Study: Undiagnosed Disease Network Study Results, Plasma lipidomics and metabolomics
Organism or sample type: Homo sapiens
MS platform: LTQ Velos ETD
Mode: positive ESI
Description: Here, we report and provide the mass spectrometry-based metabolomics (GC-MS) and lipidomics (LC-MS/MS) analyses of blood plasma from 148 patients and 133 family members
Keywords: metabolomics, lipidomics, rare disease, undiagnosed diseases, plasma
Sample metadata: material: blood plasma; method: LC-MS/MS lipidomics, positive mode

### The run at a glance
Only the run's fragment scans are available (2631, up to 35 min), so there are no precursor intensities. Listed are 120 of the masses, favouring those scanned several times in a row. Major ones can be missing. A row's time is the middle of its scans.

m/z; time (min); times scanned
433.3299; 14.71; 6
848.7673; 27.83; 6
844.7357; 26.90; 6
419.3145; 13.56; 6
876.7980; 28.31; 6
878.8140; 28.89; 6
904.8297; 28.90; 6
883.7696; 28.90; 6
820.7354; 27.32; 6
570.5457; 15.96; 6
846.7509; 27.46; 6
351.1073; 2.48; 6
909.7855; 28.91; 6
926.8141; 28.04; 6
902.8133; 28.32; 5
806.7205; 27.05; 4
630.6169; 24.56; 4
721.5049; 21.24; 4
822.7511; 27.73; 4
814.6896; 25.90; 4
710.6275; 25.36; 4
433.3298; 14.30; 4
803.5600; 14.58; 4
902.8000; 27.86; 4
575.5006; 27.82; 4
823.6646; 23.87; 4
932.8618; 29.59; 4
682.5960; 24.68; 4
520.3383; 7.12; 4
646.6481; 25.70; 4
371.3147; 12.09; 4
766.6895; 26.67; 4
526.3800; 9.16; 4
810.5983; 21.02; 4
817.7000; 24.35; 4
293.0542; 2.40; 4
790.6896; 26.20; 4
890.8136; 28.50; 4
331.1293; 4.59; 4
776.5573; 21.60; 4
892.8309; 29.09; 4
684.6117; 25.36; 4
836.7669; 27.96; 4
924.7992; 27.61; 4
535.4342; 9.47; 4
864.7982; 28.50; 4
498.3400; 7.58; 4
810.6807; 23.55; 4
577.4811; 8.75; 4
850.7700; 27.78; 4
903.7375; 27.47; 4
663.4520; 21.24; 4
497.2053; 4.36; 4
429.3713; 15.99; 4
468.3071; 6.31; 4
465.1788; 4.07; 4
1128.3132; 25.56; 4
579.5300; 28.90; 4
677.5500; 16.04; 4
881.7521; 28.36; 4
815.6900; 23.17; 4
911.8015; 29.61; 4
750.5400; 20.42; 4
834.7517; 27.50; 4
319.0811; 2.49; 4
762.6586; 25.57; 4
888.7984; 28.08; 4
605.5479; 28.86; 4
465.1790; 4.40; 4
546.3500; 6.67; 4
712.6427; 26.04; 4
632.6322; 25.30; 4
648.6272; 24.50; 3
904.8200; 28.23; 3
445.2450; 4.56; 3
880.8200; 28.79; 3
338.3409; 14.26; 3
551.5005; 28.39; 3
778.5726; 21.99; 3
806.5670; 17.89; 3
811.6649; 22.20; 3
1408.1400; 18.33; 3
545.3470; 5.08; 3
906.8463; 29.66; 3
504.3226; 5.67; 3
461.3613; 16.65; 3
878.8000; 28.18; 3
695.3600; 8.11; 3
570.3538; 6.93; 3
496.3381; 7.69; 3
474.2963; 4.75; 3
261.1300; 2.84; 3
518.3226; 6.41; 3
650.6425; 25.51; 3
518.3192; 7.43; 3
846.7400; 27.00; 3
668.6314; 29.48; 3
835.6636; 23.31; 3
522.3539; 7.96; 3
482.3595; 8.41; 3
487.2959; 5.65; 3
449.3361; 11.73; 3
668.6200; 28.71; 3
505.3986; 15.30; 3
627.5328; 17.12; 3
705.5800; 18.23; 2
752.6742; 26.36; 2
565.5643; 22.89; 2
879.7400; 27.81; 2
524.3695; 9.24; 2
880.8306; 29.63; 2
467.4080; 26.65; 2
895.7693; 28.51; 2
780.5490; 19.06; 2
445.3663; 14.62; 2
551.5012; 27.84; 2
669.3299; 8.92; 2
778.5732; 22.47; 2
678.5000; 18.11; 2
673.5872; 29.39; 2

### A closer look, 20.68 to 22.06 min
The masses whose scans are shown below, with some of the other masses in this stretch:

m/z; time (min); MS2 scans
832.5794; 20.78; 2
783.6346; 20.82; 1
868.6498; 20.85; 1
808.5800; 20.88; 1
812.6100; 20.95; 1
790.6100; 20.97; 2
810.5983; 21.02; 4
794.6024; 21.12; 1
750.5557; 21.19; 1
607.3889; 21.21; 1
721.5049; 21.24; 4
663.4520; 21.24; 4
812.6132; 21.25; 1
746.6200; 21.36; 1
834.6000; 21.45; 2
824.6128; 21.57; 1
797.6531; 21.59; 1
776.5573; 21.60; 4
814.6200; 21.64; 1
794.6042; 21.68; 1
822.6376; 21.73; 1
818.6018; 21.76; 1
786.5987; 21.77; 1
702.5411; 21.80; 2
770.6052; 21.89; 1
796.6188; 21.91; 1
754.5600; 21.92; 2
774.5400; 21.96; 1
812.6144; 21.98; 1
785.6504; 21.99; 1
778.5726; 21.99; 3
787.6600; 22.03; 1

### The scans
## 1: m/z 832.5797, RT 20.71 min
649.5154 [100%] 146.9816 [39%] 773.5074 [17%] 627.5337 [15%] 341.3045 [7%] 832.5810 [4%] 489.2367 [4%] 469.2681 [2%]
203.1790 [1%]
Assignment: Tentatively the lipid PC 38:4 (C46H84NO8P, [M+Na]+).
Peak formulas, by exact mass:
- m/z 146.9816 C2H5NaO4P+
- m/z 341.3045 C21H41O3+
- m/z 627.5337 C41H71O4+
- m/z 773.5074 C43H75NaO8P+
- m/z 832.5810 C46H84NNaO8P+ precursor

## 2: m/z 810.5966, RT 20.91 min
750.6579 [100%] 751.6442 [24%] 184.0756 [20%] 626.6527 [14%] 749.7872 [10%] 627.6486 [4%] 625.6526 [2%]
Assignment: Ion formula probably C46H85NO8P+. This scan alone may not settle the call. Much of the strong signal is not assigned to this ion.

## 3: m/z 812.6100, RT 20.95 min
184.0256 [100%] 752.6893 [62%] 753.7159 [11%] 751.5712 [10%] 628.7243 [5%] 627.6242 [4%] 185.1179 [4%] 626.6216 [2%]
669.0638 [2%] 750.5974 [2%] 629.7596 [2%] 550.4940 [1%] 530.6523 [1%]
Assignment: The ion is C46H87NO8P+. This scan alone may not settle the call.

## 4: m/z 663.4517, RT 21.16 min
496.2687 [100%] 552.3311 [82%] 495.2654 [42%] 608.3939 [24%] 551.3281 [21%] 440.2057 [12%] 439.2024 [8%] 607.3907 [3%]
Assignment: [M+H]+ of C42H63O4P, probably Tris(2,4-di-tert-butylphenyl)phosphate, CC(C)(C)c1ccc(OP(=O)(Oc2ccc(C(C)(C)C)cc2C(C)(C)C)Oc2ccc(C(C)(C)C)cc2C(C)(C)C)c(C(C)(C)C)c1.

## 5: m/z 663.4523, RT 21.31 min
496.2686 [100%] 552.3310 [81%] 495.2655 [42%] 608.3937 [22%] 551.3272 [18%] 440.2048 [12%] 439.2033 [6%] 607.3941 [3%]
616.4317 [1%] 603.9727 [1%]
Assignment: [M+H]+ of C42H63O4P, probably Tris(2,4-di-tert-butylphenyl)phosphate, CC(C)(C)c1ccc(OP(=O)(Oc2ccc(C(C)(C)C)cc2C(C)(C)C)Oc2ccc(C(C)(C)C)cc2C(C)(C)C)c(C(C)(C)C)c1.

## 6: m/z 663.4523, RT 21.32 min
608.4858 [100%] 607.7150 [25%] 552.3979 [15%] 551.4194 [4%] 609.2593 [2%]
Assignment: The ion is C42H64O4P+. This scan alone may not settle the call.

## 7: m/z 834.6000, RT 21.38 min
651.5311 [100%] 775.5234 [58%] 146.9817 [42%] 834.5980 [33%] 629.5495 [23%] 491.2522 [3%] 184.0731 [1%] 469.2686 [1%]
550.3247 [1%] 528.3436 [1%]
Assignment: Ion formula probably C46H86NNaO8P+. Likely class: Glycerophospholipids.
Peak formulas, by exact mass:
- m/z 146.9817 C2H5NaO4P+
- m/z 629.5495 C41H73O4+
- m/z 775.5234 C43H77NaO8P+
- m/z 834.5980 C46H86NNaO8P+ precursor

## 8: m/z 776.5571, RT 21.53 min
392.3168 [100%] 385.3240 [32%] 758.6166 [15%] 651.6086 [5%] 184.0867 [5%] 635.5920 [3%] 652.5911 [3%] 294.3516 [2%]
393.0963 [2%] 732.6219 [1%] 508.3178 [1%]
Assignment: Ion formula probably C45H79NO7P+. This scan alone may not settle the call.

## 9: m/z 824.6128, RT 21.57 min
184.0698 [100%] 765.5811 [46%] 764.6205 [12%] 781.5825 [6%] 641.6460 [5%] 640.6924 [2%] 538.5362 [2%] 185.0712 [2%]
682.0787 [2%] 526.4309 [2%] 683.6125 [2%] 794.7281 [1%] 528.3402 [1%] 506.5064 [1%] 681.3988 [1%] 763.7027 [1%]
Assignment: Ion formula probably C47H87NO8P+.

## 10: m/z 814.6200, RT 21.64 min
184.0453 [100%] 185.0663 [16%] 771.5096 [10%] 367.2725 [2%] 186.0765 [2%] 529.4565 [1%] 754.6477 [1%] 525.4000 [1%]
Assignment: Ion formula probably C46H87NO8P+. The selected precursor is its M+2 isotope peak.

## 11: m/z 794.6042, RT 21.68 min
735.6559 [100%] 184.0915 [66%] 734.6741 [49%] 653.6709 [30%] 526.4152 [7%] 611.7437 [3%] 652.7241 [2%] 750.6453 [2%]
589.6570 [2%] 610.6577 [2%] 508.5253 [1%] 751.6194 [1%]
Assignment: Ion formula probably C46H85NO7P+. Much of the strong signal is not assigned to this ion.

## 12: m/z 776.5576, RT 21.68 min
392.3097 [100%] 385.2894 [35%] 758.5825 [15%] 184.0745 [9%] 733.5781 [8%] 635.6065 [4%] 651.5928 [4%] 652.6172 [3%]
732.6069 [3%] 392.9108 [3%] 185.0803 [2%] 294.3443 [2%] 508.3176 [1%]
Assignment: The ion is C45H79NO7P+. This scan alone may not settle the call.

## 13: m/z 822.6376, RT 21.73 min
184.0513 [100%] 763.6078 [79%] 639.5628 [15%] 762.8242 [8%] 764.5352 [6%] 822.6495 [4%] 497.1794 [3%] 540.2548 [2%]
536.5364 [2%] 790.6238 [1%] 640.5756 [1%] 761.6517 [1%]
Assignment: C48H89NO7P+; most likely C48H88NO7P as [M+H]+. No structure assigned. This scan alone may not settle the call.

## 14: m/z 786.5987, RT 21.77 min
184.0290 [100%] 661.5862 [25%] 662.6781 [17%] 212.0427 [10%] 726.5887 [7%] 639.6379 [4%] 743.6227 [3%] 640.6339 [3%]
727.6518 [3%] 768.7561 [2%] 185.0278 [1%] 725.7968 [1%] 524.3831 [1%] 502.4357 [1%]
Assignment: The ion is C44H85NO8P+. This scan alone may not settle the call.

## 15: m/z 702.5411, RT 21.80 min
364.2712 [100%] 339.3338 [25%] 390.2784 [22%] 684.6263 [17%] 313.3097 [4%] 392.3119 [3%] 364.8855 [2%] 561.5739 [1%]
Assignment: Ion formula probably C39H77NO7P+.

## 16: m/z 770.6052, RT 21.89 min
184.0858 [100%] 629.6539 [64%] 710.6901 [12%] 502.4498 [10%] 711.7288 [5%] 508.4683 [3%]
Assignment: Ion formula probably C44H85NO7P+. This scan alone may not settle the call.

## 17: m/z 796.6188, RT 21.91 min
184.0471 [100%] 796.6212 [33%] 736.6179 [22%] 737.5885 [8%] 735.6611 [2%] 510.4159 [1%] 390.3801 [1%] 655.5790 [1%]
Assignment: Ion formula probably C46H87NO7P+. This scan alone may not settle the call. Much of the strong signal is not assigned to this ion.

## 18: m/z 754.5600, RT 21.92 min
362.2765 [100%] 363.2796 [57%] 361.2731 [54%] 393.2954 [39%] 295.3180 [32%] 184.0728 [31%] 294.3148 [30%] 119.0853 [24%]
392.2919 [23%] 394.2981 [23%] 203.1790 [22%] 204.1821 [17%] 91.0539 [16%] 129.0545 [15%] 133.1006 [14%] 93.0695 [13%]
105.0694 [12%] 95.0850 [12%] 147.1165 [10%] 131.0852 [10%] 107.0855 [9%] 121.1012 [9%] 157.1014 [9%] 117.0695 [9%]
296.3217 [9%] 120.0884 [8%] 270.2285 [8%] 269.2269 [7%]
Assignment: By mass alone: 157.1014 C12H13+, 147.1165 C11H15+, 133.1006 C10H13+, 131.0852 C10H11+, 129.0545 C6H9O3+, 121.1012 C9H13+, 119.0853 C9H11+, 117.0695 C9H9+, 107.0855 C8H11+, 105.0694 C8H9+, 95.0850 C7H11+, 93.0695 C7H9+, 91.0539 C7H7+. Often a marker: 91.0539 (benzyl or tropylium); isomers are possible.

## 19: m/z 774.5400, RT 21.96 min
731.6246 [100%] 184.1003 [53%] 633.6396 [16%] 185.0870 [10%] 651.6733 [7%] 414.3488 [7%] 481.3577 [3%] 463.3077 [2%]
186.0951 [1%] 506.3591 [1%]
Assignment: Ion formula probably C43H78NNaO7P+. This scan alone may not settle the call. Much of the strong signal is not assigned to this ion.

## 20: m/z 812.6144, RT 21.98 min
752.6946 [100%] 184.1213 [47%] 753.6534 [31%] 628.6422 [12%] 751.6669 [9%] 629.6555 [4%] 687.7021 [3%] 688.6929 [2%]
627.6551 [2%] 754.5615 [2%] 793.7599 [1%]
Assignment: Ion formula probably C46H87NO8P+. Much of the strong signal is not assigned to this ion.

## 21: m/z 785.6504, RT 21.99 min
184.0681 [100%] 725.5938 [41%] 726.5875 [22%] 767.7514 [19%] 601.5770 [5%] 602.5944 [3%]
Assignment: Ion formula probably C45H90N2O6P+.

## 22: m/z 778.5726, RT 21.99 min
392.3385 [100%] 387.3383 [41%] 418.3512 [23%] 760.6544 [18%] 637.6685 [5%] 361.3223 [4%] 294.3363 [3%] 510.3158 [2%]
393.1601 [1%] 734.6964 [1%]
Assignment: The ion is C45H81NO7P+. This scan alone may not settle the call.

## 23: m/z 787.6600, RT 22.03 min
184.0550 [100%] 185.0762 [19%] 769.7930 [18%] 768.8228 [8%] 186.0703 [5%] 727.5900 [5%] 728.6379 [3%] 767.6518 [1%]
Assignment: Ion formula probably C45H90N2O6P+. The selected precursor is its M+2 isotope peak.

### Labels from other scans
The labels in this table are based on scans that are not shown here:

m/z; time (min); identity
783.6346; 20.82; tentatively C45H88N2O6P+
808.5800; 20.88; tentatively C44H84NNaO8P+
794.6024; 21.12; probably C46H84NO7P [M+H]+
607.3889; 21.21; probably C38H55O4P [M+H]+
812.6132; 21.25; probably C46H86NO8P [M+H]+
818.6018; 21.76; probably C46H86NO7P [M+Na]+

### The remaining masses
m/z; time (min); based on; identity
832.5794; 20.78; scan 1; tentatively PC 38:4, C46H84NO8P [M+Na]+
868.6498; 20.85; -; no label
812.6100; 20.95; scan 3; probably C46H87NO8P+
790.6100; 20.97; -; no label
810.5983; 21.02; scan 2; tentatively C46H85NO8P+ (the spectrum may be mixed)
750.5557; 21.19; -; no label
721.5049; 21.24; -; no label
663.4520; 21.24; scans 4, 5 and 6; likely Tris(2,4-di-tert-butylphenyl)phosphate, C42H63O4P [M+H]+, usually a lab contaminant
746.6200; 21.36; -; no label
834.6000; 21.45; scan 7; tentatively C46H86NNaO8P+
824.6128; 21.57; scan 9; tentatively C47H87NO8P+
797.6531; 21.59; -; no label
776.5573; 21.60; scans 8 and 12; tentatively C45H79NO7P+
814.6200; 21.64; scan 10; perhaps an isotope peak of C46H87NO8P+
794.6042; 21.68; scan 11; tentatively C46H85NO7P+ (the spectrum may be mixed)
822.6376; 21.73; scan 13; probably C48H88NO7P [M+H]+
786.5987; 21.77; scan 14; probably C44H85NO8P+
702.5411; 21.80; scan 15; tentatively C39H77NO7P+
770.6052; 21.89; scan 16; tentatively C44H85NO7P+
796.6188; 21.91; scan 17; tentatively C46H87NO7P+ (the spectrum may be mixed)
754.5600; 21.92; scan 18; no label
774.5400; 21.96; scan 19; tentatively C43H78NNaO7P+ (the spectrum may be mixed)
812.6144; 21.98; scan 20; tentatively C46H87NO8P+ (the spectrum may be mixed)
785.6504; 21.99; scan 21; tentatively C45H90N2O6P+
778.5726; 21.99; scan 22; probably C45H81NO7P+
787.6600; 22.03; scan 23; perhaps an isotope peak of C45H90N2O6P+